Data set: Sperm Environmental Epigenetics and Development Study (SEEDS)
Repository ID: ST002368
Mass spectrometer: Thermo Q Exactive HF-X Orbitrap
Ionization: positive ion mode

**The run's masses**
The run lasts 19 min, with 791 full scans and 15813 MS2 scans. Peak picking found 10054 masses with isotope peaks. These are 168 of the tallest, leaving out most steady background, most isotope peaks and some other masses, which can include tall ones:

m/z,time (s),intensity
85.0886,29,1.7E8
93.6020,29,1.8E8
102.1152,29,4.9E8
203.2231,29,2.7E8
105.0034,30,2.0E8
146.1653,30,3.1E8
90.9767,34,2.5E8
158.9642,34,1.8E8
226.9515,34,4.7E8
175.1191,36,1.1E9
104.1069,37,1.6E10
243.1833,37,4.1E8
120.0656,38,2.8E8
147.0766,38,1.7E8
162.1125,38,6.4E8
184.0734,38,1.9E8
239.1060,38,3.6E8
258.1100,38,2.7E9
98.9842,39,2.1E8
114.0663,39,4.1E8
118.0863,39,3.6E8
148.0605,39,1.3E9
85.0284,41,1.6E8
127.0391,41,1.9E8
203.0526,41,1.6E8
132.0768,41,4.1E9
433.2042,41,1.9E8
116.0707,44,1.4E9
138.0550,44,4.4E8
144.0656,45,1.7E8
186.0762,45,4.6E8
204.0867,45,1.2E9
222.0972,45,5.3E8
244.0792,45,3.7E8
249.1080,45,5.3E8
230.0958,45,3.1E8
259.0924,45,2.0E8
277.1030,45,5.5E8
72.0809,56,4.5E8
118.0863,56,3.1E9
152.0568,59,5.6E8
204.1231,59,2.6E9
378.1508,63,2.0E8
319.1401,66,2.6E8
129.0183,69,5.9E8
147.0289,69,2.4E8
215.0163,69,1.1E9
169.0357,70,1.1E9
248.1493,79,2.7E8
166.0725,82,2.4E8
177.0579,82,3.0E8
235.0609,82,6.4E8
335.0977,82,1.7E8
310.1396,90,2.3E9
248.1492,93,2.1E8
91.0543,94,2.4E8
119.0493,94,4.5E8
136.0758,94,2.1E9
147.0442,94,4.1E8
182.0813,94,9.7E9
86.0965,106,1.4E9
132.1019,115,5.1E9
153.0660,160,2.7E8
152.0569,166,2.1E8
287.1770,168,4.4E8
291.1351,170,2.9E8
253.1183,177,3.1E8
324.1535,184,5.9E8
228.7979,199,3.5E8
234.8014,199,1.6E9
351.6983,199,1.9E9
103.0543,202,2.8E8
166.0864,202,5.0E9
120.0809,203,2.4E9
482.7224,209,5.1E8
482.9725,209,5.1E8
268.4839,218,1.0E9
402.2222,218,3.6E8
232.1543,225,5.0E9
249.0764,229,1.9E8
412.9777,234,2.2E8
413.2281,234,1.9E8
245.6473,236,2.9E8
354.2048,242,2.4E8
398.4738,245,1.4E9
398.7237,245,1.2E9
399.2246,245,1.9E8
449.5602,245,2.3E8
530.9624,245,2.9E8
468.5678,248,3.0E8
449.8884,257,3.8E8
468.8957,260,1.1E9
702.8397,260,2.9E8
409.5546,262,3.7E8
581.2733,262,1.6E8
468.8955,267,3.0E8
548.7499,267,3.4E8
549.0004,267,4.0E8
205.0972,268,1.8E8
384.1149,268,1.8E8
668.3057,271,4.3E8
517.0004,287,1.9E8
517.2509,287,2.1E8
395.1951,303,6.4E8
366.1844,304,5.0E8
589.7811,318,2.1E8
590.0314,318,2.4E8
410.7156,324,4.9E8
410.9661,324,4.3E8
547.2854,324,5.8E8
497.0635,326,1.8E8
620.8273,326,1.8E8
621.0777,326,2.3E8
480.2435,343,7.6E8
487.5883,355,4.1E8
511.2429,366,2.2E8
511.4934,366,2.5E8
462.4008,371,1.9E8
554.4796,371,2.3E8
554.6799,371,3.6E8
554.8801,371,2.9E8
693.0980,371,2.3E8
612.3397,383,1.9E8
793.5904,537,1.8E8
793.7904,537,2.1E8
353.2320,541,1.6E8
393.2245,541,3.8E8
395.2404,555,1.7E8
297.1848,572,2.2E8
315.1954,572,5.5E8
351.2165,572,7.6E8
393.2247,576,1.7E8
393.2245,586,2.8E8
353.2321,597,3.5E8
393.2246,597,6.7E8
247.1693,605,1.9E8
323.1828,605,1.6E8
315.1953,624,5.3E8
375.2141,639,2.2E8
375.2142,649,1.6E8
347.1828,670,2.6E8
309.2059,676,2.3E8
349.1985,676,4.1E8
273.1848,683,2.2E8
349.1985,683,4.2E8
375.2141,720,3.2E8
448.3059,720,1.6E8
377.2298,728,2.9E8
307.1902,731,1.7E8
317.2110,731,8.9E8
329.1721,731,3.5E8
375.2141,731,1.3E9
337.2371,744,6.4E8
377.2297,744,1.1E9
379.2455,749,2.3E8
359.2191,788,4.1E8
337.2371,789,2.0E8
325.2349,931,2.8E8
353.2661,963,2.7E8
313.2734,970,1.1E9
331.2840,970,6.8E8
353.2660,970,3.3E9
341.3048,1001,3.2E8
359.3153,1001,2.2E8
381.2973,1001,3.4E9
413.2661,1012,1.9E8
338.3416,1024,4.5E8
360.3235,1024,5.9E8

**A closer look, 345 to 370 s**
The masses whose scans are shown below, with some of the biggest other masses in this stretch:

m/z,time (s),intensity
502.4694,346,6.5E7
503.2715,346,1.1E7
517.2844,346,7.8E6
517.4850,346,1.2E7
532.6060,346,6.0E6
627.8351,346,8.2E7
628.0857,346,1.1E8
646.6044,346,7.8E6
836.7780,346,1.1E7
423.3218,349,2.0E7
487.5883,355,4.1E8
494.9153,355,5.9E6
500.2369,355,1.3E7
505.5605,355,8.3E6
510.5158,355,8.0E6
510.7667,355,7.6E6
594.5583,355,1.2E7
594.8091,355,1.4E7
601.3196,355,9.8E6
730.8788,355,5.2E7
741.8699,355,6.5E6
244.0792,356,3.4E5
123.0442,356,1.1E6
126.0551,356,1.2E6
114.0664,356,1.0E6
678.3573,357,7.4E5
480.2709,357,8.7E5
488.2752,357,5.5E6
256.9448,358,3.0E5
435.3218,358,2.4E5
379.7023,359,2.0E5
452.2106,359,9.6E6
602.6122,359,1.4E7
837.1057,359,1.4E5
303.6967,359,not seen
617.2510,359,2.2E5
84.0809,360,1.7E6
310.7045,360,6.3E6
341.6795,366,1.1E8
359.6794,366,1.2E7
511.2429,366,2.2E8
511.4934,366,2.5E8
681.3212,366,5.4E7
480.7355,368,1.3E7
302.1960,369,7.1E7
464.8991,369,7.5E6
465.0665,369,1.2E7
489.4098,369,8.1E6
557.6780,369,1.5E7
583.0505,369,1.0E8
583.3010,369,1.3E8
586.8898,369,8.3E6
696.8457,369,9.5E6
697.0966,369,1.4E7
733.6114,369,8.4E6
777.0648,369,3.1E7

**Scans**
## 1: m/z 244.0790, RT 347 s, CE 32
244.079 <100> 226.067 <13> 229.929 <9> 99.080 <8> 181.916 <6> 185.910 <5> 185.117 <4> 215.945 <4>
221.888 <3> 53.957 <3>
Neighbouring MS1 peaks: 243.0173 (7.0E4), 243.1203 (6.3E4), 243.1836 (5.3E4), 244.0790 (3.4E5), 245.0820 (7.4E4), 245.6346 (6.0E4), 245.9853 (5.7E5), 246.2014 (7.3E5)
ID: Composition C8H15NNaO6+; not identified further. A better scan would help confirm this.

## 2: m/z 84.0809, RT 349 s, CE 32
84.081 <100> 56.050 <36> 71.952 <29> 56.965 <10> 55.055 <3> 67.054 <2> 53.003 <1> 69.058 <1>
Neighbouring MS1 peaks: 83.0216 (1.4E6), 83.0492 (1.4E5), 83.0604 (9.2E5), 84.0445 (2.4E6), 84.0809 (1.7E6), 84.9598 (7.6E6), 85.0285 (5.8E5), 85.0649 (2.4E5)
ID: Composition C5H10N+; not identified further. A better scan would help confirm this. The spectrum may be mixed.

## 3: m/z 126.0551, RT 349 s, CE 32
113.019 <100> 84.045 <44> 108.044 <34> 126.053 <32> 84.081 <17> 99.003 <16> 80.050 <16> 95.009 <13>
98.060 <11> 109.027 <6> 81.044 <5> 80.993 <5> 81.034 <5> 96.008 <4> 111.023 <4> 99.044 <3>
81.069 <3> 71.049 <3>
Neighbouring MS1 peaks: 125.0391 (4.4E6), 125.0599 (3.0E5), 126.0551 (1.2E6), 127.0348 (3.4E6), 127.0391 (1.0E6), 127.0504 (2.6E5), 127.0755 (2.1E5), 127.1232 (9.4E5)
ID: Best ion formula, uncertain: C6H8NO2+.

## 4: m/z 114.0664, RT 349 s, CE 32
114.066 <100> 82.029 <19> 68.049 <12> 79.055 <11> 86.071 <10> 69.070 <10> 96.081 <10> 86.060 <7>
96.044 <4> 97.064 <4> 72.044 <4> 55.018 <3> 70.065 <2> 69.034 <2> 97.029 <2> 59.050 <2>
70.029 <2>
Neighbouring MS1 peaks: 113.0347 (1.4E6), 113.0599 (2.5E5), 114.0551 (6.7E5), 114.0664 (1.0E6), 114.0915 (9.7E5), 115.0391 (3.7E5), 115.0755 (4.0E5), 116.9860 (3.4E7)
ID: Composition C4H8N3O+; not identified further. The spectrum may be mixed.

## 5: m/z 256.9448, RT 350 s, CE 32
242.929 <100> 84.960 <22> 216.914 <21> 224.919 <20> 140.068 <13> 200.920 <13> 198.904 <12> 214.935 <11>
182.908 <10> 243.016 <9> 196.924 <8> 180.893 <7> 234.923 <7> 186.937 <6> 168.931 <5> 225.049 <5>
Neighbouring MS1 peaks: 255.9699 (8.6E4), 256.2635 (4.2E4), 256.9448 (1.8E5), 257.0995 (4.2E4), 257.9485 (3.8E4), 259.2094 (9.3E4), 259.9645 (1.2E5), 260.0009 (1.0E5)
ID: Likely inorganic or metal-containing ion. Estimated probability 0.80.

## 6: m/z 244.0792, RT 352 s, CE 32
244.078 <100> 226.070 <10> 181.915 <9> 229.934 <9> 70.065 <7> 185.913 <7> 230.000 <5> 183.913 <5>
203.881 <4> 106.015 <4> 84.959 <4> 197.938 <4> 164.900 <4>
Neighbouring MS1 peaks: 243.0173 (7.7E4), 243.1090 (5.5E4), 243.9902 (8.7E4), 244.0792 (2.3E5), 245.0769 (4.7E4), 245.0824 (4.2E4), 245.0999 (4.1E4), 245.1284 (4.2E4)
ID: Composition C8H15NNaO6+; not identified further. A better scan would help confirm this.

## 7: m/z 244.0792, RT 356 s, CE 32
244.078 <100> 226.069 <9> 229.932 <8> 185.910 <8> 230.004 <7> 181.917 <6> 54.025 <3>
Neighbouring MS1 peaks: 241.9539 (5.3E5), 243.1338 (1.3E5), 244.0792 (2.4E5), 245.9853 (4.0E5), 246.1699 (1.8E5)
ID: [M+Na]+ of C8H15NO6; a weak lead is N-acetylglucosamine, CC(=O)NC1C(O)OC(CO)C(O)C1O or something close to it.

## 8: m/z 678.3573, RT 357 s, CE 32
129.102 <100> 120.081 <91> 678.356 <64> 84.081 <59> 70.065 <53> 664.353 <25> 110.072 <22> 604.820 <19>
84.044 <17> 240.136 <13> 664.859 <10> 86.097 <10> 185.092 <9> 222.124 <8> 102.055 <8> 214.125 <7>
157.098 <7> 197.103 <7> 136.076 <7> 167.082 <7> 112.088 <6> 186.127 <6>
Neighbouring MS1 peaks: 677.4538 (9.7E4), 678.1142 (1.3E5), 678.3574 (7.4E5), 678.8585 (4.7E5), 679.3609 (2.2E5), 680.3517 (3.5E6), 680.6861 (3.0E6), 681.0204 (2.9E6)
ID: Small ions: 167.082 C8H11N2O2+, 136.076 C8H10NO+, 129.102 C6H13N2O+, 120.081 C8H10N+, 110.072 C5H8N3+, 102.055 C4H8NO2+, 86.097 C5H12N+, 84.081 C5H10N+, 84.044 C4H6NO+, 70.065 C4H8N+. Commonly read as 120.081 (phenylalanine immonium), 110.072 (histidine immonium), 84.081 (lysine or pipecolate immonium), though other structures fit. No confident formula. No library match.

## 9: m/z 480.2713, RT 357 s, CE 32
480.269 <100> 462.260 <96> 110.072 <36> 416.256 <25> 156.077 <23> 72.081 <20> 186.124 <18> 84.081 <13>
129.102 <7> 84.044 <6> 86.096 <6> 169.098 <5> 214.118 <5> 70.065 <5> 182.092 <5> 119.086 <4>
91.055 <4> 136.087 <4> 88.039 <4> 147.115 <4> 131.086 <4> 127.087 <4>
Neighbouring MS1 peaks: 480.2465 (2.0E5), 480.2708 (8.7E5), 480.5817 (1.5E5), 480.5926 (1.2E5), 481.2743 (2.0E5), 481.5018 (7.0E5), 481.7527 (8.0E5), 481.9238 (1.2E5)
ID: Mass differences fit H2O to 462.260, CH2O2 + H2O to 416.256. Small ions: 156.077 C6H10N3O2+, 129.102 C6H13N2O+, 110.072 C5H8N3+, 86.096 C5H12N+, 84.081 C5H10N+, 72.081 C4H10N+, 70.065 C4H8N+. Commonly read as 110.072 (histidine immonium), though other structures fit. No confident formula. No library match.

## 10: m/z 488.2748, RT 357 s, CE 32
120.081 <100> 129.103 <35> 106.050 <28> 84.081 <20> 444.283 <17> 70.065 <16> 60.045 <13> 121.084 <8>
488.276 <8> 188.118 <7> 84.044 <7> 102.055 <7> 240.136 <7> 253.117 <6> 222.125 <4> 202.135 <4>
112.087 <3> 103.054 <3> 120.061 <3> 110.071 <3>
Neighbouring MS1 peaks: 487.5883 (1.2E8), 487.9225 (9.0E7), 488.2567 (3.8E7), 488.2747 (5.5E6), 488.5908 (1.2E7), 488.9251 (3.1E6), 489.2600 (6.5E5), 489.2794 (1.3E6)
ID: Best ion formula, uncertain: C22H44NNaO7P+. This spectrum alone may not be enough to confirm it. Estimated probability 0.56. The spectrum may be mixed.
Assigned peaks:
- 60.045 = C2H6NO+
- 70.065 = C4H8N+
- 84.044 = C4H6NO+
- 84.081 = C5H10N+
- 102.055 = C4H8NO2+
- 106.050 = C3H8NO3+
- 120.081 = C8H10N+
- 488.276 = C22H44NNaO7P+ precursor

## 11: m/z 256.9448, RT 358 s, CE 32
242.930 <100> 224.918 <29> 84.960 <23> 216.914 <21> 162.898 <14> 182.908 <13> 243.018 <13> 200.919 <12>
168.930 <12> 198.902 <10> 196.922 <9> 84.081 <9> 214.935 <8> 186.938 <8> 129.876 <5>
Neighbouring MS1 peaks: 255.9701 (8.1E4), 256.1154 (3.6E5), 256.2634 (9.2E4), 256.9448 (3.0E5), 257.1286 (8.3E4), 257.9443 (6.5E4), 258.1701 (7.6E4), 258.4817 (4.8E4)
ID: Likely inorganic or metal-containing ion. Estimated probability 0.80.

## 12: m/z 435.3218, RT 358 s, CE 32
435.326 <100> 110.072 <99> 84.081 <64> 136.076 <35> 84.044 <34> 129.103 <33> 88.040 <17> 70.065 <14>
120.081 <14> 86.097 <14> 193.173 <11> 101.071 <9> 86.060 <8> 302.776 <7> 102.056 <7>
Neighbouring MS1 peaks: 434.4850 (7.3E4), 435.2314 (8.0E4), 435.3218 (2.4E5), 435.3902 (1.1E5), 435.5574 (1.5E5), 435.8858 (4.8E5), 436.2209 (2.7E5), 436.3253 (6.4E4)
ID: Small ions: 136.076 C8H10NO+, 129.103 C6H13N2O+, 120.081 C8H10N+, 110.072 C5H8N3+, 101.071 C4H9N2O+, 86.097 C5H12N+, 86.060 C4H8NO+, 84.081 C5H10N+, 84.044 C4H6NO+, 70.065 C4H8N+. Commonly read as 136.076 (tyrosine immonium), 110.072 (histidine immonium), 84.081 (lysine or pipecolate immonium), though other structures fit. No confident formula. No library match. The spectrum may be mixed.

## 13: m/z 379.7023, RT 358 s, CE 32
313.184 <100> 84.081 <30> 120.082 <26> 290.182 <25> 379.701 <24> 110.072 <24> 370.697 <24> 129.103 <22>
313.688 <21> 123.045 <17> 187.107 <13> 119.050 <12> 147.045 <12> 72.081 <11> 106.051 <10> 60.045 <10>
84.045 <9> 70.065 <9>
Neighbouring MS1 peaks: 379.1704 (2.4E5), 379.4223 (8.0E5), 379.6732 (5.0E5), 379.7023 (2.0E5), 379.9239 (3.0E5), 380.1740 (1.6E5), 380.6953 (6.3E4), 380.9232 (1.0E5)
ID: Small ions: 129.103 C6H13N2O+, 123.045 C7H7O2+, 84.081 C5H10N+, 84.045 C4H6NO+, 72.081 C4H10N+, 70.065 C4H8N+, 60.045 C2H6NO+. Commonly read as 84.081 (lysine or pipecolate immonium), though other structures fit. No confident formula. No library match. The spectrum may be mixed.

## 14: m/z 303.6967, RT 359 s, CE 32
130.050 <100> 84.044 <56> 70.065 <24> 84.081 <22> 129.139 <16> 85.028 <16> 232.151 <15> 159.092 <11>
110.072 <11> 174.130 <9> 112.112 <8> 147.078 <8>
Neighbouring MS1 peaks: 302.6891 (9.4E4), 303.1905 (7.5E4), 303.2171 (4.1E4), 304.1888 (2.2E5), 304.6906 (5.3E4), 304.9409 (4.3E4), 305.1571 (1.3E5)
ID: Small ions: 85.028 C4H5O2+, 84.081 C5H10N+, 84.044 C4H6NO+, 70.065 C4H8N+. Commonly read as 84.081 (lysine or pipecolate immonium), 84.044 (glutamate or glutamine fragment), 70.065 (proline immonium), though other structures fit. No confident formula. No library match.

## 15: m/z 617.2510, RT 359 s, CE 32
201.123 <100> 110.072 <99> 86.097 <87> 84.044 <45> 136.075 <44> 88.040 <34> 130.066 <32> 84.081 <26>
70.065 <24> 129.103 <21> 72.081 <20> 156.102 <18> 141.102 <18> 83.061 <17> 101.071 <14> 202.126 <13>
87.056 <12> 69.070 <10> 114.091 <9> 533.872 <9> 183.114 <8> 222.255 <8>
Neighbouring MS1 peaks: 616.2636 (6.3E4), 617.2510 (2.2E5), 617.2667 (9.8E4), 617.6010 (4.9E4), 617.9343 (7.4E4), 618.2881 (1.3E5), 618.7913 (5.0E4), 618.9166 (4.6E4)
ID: Small ions: 156.102 C8H14NO2+, 141.102 C7H13N2O+, 114.091 C6H12NO+, 110.072 C5H8N3+, 101.071 C4H9N2O+, 88.040 C3H6NO2+, 87.056 C3H7N2O+, 86.097 C5H12N+, 84.081 C5H10N+, 84.044 C4H6NO+, 83.061 C4H7N2+, 72.081 C4H10N+, 70.065 C4H8N+, 69.070 C5H9+. Commonly read as 110.072 (histidine immonium), 86.097 (leucine or isoleucine immonium), 84.081 (lysine or pipecolate immonium), though other structures fit. Ranked ion formulas (unconfirmed): C35H33N6O5+ 0.10. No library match. The spectrum may be mixed.

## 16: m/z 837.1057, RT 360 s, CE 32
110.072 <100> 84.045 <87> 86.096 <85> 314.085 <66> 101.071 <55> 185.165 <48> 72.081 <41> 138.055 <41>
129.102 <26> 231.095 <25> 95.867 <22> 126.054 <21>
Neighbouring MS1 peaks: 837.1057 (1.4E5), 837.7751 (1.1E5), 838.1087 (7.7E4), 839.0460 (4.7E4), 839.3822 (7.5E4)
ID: Small ions: 138.055 C7H8NO2+, 110.072 C5H8N3+, 101.071 C4H9N2O+, 86.096 C5H12N+, 84.045 C4H6NO+, 72.081 C4H10N+. Commonly read as 110.072 (histidine immonium), 86.096 (leucine or isoleucine immonium), 84.045 (glutamate or glutamine fragment), though other structures fit. No confident formula. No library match.

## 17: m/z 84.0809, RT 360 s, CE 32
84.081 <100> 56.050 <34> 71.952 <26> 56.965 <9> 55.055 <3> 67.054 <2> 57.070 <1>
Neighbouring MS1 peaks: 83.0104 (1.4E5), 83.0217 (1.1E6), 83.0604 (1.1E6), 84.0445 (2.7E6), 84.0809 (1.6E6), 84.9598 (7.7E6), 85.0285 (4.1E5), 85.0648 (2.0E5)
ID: Composition C5H10N+; not identified further. May be an in-source fragment. The spectrum may be mixed.

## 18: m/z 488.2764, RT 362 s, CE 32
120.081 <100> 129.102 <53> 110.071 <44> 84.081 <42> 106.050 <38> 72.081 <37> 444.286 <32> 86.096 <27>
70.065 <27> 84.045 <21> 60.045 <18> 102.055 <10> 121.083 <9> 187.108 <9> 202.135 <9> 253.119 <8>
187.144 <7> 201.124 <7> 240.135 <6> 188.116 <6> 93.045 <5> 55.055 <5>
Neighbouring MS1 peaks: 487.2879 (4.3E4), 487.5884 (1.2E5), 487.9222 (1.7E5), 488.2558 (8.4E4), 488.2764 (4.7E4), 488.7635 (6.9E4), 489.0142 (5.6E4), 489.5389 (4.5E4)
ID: Mass differences fit CO2 to 444.286. Small ions: 129.102 C6H13N2O+, 120.081 C8H10N+, 110.071 C5H8N3+, 106.050 C3H8NO3+, 102.055 C4H8NO2+, 93.045 C5H5N2+, 86.096 C5H12N+, 84.081 C5H10N+, 84.045 C4H6NO+, 72.081 C4H10N+, 70.065 C4H8N+, 60.045 C2H6NO+. Commonly read as 120.081 (phenylalanine immonium), 110.071 (histidine immonium), 86.096 (leucine or isoleucine immonium), though other structures fit. Ranked ion formulas (unconfirmed): C26H38N3O6+ 0.11. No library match. The spectrum may be mixed.

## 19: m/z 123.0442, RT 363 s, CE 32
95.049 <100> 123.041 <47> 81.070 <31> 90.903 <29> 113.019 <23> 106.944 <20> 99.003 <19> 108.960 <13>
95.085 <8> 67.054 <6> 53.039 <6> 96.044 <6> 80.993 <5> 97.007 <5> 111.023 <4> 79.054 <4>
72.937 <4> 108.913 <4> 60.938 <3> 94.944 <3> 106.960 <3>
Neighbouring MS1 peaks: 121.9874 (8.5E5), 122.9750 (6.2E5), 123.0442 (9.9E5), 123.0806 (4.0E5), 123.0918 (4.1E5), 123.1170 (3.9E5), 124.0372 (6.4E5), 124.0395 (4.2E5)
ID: C7H7O2+; most likely C7H6O2 as [M+H]+. No structure assigned. The spectrum may be mixed.

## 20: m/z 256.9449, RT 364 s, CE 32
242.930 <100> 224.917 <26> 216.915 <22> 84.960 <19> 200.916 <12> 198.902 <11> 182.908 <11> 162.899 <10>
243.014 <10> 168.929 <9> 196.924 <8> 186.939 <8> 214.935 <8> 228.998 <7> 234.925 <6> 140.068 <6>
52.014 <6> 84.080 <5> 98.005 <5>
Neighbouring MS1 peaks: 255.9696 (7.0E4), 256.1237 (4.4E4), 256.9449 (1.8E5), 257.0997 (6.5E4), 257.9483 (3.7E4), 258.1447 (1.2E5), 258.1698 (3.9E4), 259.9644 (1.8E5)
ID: Likely inorganic or metal-containing ion. Estimated probability 0.80.

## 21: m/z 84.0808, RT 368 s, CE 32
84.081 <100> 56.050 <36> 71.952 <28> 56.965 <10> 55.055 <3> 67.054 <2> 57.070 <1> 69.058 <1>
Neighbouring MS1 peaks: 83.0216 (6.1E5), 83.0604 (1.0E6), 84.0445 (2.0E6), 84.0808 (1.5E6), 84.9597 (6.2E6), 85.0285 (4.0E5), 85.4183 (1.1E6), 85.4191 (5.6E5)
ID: Composition C5H10N+; not identified further. A better scan would help confirm this. The spectrum may be mixed.

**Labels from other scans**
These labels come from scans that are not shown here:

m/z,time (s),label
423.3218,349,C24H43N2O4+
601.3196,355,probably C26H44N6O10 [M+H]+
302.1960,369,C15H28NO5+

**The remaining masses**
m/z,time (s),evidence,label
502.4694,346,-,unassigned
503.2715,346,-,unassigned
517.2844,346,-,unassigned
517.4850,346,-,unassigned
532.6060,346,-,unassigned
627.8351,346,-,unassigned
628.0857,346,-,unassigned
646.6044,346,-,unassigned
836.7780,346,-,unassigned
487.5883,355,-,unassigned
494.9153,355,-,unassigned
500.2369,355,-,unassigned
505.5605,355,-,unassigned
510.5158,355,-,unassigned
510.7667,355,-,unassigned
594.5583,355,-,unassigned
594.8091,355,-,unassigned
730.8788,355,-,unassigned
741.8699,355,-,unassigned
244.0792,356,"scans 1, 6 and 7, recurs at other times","tentatively N-acetylglucosamine or an isomer, C8H15NO6 [M+Na]+ (perhaps background, or a peak's tail)"
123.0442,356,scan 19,probably C7H6O2 [M+H]+ (the spectrum may be mixed)
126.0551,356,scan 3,tentatively C6H8NO2+
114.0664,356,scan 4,probably C4H8N3O+ (the spectrum may be mixed)
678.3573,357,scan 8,unassigned
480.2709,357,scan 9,unassigned
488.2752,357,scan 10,tentatively C22H44NNaO7P+ (the spectrum may be mixed)
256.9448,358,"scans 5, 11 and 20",probably an inorganic or metal-containing ion
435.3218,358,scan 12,unassigned
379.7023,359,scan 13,unassigned
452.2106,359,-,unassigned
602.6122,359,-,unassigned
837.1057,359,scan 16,unassigned
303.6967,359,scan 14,unassigned
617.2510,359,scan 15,unassigned
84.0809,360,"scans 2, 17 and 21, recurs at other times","probably C5H10N+ (the spectrum may be mixed) (perhaps background, or a peak's tail)"
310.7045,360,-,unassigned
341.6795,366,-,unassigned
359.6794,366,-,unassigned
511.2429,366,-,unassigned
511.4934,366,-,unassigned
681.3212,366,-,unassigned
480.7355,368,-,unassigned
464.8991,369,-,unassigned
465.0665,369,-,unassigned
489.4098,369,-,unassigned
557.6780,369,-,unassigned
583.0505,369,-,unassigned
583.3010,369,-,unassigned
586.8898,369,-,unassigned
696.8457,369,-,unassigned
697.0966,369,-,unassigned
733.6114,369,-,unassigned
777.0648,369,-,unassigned